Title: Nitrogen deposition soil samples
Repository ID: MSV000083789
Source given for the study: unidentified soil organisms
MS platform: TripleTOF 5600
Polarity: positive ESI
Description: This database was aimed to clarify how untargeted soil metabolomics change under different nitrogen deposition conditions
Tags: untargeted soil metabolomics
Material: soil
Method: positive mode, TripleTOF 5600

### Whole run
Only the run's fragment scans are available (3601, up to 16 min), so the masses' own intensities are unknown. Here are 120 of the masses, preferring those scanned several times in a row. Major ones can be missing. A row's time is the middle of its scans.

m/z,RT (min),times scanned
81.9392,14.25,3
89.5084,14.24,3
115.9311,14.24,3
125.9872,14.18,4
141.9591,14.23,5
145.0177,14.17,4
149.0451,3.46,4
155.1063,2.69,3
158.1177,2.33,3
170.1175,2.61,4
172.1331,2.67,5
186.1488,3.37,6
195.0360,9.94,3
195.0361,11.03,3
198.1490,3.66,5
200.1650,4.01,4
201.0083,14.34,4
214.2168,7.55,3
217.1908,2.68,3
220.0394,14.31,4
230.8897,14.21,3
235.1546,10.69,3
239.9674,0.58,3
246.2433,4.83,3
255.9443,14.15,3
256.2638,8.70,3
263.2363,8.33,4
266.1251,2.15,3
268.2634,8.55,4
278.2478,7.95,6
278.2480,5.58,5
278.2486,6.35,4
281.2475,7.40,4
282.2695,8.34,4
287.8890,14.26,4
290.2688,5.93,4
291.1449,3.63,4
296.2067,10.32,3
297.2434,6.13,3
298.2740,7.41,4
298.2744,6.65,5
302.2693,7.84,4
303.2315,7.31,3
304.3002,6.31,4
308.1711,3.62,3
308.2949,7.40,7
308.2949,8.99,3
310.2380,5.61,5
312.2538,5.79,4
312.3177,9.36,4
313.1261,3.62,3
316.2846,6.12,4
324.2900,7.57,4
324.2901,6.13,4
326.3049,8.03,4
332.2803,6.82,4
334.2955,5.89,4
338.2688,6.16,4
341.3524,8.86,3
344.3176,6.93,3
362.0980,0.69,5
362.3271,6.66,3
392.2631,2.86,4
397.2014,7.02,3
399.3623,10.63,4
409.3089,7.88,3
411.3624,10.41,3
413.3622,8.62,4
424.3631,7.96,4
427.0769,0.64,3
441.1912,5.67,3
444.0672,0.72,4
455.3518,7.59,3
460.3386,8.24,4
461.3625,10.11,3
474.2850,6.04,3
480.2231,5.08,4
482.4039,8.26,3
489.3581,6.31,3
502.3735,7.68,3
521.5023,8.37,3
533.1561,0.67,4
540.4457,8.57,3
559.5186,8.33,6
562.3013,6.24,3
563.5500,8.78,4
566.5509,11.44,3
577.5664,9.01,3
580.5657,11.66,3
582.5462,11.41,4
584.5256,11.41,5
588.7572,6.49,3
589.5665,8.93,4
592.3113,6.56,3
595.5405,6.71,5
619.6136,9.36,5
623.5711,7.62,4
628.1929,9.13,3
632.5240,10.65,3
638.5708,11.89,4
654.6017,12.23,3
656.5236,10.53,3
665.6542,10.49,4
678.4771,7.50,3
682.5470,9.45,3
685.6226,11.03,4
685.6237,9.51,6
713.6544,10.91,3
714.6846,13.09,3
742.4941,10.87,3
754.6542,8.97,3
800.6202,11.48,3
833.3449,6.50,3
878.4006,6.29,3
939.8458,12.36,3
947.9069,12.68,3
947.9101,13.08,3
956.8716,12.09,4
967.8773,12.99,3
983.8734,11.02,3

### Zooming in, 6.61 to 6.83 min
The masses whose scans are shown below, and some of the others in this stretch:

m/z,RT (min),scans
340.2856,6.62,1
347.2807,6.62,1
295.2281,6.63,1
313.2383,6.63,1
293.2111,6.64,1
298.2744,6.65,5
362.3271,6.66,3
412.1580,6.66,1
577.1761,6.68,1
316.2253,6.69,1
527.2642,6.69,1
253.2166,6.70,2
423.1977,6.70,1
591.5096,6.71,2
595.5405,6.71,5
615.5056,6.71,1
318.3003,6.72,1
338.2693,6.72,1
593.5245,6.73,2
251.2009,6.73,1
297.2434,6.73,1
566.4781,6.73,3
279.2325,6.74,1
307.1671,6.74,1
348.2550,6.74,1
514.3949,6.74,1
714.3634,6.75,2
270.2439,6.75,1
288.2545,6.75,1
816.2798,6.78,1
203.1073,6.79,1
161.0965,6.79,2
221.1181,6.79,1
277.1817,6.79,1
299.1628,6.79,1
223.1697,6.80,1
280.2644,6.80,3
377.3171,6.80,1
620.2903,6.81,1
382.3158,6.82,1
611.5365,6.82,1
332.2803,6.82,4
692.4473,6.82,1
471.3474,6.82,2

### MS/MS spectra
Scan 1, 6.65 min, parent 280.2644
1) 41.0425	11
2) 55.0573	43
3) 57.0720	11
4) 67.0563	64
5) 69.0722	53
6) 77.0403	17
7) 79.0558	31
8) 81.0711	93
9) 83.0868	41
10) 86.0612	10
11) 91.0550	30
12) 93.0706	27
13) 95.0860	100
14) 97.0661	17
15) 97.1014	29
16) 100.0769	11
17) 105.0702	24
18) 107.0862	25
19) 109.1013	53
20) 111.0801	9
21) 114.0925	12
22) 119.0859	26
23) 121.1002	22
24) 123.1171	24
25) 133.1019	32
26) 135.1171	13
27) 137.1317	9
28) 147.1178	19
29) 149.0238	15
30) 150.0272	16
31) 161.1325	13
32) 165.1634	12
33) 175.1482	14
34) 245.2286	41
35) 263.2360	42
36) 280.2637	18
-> Ion formula C18H34NO+; adduct and structure open. (p = 1.00). Class: Fatty Acyls.
Assigned peaks: m/z 280.2637 C18H34NO+ (precursor) | m/z 263.2360 C18H31O+ (NH3 lost) | m/z 245.2286 C18H29+ (H2O + NH3 lost) | m/z 165.1634 C12H21+ | m/z 147.1178 C11H15+ | m/z 137.1317 C10H17+ | m/z 135.1171 C10H15+ | m/z 133.1019 C10H13+ | m/z 123.1171 C9H15+ | m/z 121.1002 C9H13+ | m/z 119.0859 C9H11+ | m/z 114.0925 C6H12NO+ | m/z 111.0801 C7H11O+ | m/z 109.1013 C8H13+ | m/z 107.0862 C8H11+ | m/z 105.0702 C8H9+ | m/z 100.0769 C5H10NO+ | m/z 97.1014 C7H13+ | m/z 97.0661 C6H9O+ | m/z 95.0860 C7H11+ | m/z 93.0706 C7H9+ | m/z 91.0550 C7H7+ | m/z 86.0612 C4H8NO+ | m/z 83.0868 C6H11+ | m/z 81.0711 C6H9+ | m/z 79.0558 C6H7+ | m/z 77.0403 C6H5+

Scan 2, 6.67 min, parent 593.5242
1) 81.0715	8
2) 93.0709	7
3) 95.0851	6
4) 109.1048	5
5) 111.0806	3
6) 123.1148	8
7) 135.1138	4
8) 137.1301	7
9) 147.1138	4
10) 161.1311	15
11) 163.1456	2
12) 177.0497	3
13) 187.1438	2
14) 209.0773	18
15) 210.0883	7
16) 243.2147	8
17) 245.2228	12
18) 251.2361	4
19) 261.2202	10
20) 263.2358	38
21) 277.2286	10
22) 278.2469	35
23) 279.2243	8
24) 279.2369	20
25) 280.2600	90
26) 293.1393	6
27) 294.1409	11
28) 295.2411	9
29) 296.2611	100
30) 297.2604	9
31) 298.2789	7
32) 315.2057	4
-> By mass alone: 93.0709 C7H9+, 81.0715 C6H9+.

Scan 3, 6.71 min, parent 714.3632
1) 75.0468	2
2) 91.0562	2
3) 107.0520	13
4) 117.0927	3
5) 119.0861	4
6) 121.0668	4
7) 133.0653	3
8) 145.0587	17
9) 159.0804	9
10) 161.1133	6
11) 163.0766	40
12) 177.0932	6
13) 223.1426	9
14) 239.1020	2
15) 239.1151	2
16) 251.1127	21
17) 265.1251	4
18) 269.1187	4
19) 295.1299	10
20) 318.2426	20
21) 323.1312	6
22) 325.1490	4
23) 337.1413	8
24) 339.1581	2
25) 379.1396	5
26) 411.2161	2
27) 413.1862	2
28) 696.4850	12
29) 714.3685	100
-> By mass alone: 119.0861 C9H11+, 117.0927 C6H13O2+.

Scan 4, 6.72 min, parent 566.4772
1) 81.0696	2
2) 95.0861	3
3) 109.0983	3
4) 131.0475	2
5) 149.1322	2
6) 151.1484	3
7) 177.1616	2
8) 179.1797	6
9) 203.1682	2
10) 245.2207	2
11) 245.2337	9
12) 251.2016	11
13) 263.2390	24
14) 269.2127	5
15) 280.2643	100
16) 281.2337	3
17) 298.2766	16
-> Tentative composition C34H64NO5+. (p = 0.86).
Assigned peaks: m/z 298.2766 C18H36NO2+ | m/z 280.2643 C18H34NO+ | m/z 269.2127 C16H29O3+ | m/z 263.2390 C18H31O+ | m/z 251.2016 C16H27O2+ | m/z 179.1797 C13H23+

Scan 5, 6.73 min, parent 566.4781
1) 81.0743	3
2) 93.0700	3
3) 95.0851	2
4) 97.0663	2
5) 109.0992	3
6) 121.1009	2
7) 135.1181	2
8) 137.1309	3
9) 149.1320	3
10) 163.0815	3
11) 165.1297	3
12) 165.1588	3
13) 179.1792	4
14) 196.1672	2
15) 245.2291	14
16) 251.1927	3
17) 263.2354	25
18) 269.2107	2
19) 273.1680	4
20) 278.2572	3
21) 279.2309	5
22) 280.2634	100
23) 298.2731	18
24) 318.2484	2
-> Tentative composition C34H64NO5+. (p = 0.86).
Assigned peaks: m/z 298.2731 C18H36NO2+ | m/z 280.2634 C18H34NO+ | m/z 279.2309 C18H31O2+ | m/z 273.1680 C14H25O5+ | m/z 263.2354 C18H31O+ | m/z 245.2291 C18H29+ | m/z 179.1792 C13H23+

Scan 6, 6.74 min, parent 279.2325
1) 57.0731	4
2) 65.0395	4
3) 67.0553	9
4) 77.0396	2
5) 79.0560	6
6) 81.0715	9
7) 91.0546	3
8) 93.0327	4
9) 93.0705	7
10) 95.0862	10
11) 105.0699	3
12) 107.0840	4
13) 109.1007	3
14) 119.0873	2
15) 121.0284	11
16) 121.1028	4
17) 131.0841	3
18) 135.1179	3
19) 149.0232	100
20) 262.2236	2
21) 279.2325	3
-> Ion formula C18H31O2+; adduct and structure open. Some main peaks are unassigned, so the spectrum may be mixed.

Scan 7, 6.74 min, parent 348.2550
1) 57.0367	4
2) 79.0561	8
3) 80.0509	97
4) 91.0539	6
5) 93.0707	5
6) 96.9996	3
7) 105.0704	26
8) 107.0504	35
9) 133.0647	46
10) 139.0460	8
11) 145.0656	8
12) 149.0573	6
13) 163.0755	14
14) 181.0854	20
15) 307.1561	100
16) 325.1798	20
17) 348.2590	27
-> Ion formula C21H34NO3+; adduct and structure open. (p = 0.99).
Assigned peaks: m/z 181.0854 C10H13O3+ | m/z 163.0755 C10H11O2+ | m/z 145.0656 C10H9O+ | m/z 133.0647 C9H9O+ | m/z 107.0504 C7H7O+ | m/z 105.0704 C8H9+ | m/z 93.0707 C7H9+ | m/z 91.0539 C7H7+ | m/z 80.0509 C5H6N+

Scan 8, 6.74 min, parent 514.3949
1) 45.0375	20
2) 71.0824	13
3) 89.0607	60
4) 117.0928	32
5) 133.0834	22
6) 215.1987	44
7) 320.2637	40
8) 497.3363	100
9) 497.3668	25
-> Tentative composition C25H56NO9+.

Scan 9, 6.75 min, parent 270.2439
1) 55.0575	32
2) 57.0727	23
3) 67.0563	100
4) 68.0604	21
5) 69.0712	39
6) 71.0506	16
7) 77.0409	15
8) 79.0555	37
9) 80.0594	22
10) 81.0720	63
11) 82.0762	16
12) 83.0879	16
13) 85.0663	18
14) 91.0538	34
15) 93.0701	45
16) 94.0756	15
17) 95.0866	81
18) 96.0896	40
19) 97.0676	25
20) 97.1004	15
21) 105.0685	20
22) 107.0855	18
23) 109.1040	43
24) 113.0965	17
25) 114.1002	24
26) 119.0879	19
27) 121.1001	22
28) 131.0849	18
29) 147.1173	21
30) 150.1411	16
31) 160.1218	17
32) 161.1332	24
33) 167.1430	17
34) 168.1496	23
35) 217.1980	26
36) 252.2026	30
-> Ion formula C16H32NO2+; adduct and structure open. Some main peaks are unassigned, so the spectrum may be mixed.

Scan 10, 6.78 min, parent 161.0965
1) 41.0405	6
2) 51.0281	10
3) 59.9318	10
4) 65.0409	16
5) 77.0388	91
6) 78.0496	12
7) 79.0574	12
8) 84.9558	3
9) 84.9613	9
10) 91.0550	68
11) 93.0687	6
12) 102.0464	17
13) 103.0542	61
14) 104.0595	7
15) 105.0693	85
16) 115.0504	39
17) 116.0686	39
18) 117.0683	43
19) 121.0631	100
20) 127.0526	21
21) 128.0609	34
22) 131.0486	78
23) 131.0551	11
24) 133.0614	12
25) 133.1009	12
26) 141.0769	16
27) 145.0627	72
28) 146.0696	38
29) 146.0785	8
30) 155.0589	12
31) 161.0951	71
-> Ion formula C11H13O+; adduct and structure open. A better scan would help confirm this.

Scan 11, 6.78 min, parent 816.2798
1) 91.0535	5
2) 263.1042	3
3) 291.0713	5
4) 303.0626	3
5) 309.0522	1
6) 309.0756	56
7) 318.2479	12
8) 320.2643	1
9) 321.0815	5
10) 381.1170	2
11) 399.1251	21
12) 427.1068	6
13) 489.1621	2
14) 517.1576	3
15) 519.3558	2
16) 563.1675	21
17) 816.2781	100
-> Tentative composition C50H42NO10+. (p = 0.65).
Structure candidates for C50H38O10 [M+NH4]+, most likely first: 0.51 O=C(Cc1ccccc1)Oc1c(OC(=O)Cc2ccccc2)c(-c2ccc(O)cc2)c(OC(=O)Cc2ccccc2)c(OC(=O)Cc2ccccc2)c1-c1ccc(O)cc1 | 0.49 none of these
Assigned peaks: m/z 816.2781 C50H42NO10+ (precursor) | m/z 517.1576 C40H21O+ | m/z 399.1251 C25H19O5+ | m/z 321.0815 C12H17O10+ | m/z 309.0756 C18H13O5+ | m/z 291.0713 C11H15O9+ | m/z 91.0535 C7H7+

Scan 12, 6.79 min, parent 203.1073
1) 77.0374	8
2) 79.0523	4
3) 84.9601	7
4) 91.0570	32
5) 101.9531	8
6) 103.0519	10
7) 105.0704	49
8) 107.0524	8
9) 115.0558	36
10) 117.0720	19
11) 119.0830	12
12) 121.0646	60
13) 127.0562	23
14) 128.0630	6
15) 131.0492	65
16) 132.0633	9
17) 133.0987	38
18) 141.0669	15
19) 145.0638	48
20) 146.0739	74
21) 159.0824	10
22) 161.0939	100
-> Ion formula C13H15O2+; adduct and structure open. Another ion of the same compound would help confirm this. (p = 0.98).
Assigned peaks: m/z 159.0824 C11H11O+ (C2H4O lost) | m/z 145.0638 C10H9O+ (C3H6O lost) | m/z 131.0492 C9H7O+ (C4H8O lost) | m/z 121.0646 C8H9O+ (C5H6O lost) | m/z 115.0558 C9H7+ (C4H8O2 lost) | m/z 105.0704 C8H9+ (C5H6O2 lost) | m/z 77.0374 C6H5+

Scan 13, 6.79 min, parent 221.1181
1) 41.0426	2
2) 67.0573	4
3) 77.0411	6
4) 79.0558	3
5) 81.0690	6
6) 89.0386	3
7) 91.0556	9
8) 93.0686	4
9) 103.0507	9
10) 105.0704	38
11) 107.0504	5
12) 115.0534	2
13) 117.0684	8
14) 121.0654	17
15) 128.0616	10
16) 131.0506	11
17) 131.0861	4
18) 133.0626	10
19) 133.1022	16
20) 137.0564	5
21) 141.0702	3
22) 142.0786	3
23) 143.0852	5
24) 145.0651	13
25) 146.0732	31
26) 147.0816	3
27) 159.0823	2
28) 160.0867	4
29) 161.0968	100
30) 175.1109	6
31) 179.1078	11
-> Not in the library, but it fragments like Arglabin (C=C1C(=O)OC2C1CCC1(C)OC13CC=C(C)C23) offset by -26.0157 = -C2H2. (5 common, 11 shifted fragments) Likely C13H16O3, observed as [M+H]+. The link is tentative.
Assigned peaks: m/z 179.1078 C11H15O2+ (C2H2O lost) | m/z 175.1109 C12H15O+ (CH2O2 lost) | m/z 161.0968 C11H13O+ (C2H4O2 lost) | m/z 159.0823 C11H11O+ (C2H6O2 lost) | m/z 145.0651 C10H9O+ (C3H8O2 lost) | m/z 143.0852 C11H11+ (C2H6O3 lost) | m/z 141.0702 C11H9+ | m/z 133.1022 C10H13+ (C3H4O3 lost) | m/z 131.0861 C10H11+ (C3H6O3 lost) | m/z 115.0534 C9H7+ | m/z 105.0704 C8H9+ | m/z 91.0556 C7H7+ | m/z 79.0558 C6H7+

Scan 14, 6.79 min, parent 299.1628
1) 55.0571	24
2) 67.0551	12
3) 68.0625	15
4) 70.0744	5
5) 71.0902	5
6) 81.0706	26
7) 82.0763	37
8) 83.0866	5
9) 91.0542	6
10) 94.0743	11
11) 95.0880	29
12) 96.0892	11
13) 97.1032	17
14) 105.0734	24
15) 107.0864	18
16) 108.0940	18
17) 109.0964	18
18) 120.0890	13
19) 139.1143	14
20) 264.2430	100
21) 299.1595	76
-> By mass alone: 107.0864 C8H11+, 83.0866 C6H11+, 81.0706 C6H9+, 67.0551 C5H7+.

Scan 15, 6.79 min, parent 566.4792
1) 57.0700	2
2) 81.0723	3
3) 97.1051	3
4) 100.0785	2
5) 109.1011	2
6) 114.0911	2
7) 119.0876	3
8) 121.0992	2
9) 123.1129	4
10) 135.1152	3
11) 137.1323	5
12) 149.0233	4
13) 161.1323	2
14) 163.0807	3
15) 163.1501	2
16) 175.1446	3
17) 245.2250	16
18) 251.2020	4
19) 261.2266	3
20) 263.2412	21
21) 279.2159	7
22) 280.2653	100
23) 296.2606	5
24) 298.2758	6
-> Tentative composition C34H64NO5+. (p = 0.86).
Assigned peaks: m/z 298.2758 C18H36NO2+ | m/z 296.2606 C18H34NO2+ | m/z 280.2653 C18H34NO+ | m/z 279.2159 C14H31O5+ | m/z 245.2250 C18H29+ | m/z 149.0233 C8H5O3+ | m/z 137.1323 C10H17+

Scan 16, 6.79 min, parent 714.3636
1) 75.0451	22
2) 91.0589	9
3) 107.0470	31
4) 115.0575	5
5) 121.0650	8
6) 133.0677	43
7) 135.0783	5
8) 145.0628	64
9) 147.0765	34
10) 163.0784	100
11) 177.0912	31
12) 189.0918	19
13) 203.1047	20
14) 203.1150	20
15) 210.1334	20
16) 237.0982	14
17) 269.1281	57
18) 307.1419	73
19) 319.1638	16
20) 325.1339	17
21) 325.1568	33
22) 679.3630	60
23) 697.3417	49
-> Mass differences fit NH3 to 697.3417. By mass alone: 75.0451 C3H7O2+.

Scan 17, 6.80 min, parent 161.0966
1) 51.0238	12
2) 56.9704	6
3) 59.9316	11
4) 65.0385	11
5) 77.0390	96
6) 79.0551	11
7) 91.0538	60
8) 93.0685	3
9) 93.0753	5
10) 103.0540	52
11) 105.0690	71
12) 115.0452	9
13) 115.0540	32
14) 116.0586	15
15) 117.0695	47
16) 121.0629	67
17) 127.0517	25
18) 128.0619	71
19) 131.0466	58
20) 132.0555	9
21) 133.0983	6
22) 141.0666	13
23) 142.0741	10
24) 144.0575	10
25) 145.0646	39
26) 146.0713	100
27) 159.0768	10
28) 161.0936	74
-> Mass differences fit C2H6O to 115.0540. By mass alone: 79.0551 C6H7+, 77.0390 C6H5+, 51.0238 C4H3+.

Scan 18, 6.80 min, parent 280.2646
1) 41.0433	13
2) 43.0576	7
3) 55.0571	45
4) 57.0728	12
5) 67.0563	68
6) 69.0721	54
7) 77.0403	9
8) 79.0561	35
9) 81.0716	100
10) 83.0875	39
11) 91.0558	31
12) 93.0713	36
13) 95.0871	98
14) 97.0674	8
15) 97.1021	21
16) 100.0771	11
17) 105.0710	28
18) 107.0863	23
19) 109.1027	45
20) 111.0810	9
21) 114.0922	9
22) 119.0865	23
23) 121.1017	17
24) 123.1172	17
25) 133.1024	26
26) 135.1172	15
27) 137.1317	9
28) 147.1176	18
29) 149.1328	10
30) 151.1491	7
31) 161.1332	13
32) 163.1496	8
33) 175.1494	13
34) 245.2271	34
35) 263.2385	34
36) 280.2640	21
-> Ion formula C18H34NO+; adduct and structure open. (p = 1.00). Class: Fatty Acyls.
Assigned peaks: m/z 280.2640 C18H34NO+ (precursor) | m/z 263.2385 C18H31O+ (NH3 lost) | m/z 245.2271 C18H29+ (H2O + NH3 lost) | m/z 163.1496 C12H19+ | m/z 151.1491 C11H19+ | m/z 149.1328 C11H17+ | m/z 147.1176 C11H15+ | m/z 137.1317 C10H17+ | m/z 135.1172 C10H15+ | m/z 133.1024 C10H13+ | m/z 123.1172 C9H15+ | m/z 121.1017 C9H13+ | m/z 119.0865 C9H11+ | m/z 114.0922 C6H12NO+ | m/z 111.0810 C7H11O+ | m/z 109.1027 C8H13+ | m/z 107.0863 C8H11+ | m/z 105.0710 C8H9+ | m/z 100.0771 C5H10NO+ | m/z 97.1021 C7H13+ | m/z 95.0871 C7H11+ | m/z 93.0713 C7H9+ | m/z 91.0558 C7H7+ | m/z 81.0716 C6H9+ | m/z 77.0403 C6H5+

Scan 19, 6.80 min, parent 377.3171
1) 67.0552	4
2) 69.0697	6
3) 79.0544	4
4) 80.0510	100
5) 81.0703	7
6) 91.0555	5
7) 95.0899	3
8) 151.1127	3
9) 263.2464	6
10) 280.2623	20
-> Ion formula C23H41N2O2+; adduct and structure open. A better scan would help confirm this. (p = 0.95).
Assigned peaks: m/z 280.2623 C18H34NO+ (C5H7NO lost) | m/z 91.0555 C7H7+ | m/z 81.0703 C6H9+ | m/z 80.0510 C5H6N+ | m/z 79.0544 C6H7+ | m/z 69.0697 C5H9+ | m/z 67.0552 C5H7+

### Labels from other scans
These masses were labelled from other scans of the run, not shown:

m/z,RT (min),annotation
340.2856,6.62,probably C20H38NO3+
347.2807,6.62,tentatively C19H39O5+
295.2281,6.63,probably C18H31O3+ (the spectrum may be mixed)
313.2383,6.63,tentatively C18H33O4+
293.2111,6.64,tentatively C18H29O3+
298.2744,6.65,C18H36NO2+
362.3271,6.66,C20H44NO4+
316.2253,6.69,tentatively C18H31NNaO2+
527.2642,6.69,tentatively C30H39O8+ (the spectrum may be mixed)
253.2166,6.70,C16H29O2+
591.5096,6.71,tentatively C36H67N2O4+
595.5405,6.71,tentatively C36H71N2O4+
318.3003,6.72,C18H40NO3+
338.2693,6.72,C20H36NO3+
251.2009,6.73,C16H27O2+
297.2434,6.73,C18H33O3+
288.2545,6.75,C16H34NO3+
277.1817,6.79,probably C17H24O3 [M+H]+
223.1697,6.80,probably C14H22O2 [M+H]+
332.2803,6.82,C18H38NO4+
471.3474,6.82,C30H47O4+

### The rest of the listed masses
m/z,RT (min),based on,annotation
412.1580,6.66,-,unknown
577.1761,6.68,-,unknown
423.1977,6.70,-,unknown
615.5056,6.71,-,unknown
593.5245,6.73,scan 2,unknown
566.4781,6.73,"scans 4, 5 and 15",tentatively C34H64NO5+
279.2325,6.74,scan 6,probably C18H31O2+ (the spectrum may be mixed)
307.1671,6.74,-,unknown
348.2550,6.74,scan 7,C21H34NO3+
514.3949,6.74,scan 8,tentatively C25H56NO9+
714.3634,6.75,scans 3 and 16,unknown
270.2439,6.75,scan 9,probably C16H32NO2+ (the spectrum may be mixed)
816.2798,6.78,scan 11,tentatively C50H42NO10+
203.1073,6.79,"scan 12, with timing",probably [M+H-H2O]+ of the molecule that gives 221.1181 (C13H16O3)
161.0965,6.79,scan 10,probably C11H13O+
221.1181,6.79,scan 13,probably C13H16O3 [M+H]+
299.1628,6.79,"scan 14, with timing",probably [M+Na]+ of the molecule that gives 277.1817 (C17H24O3)
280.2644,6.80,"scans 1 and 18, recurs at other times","C18H34NO+ (perhaps background, or a peak's tail)"
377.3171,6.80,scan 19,probably C23H41N2O2+
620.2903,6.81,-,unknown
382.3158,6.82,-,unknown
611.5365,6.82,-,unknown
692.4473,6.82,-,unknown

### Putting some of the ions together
- At 6.79 min, 2 masses probably come from one molecule, C13H16O3: 221.1181 [M+H]+ and 203.1073 [M+H-H2O]+.
- At 6.79 min, 2 masses probably come from one molecule, C17H24O3: 277.1817 [M+H]+ and 299.1628 [M+Na]+.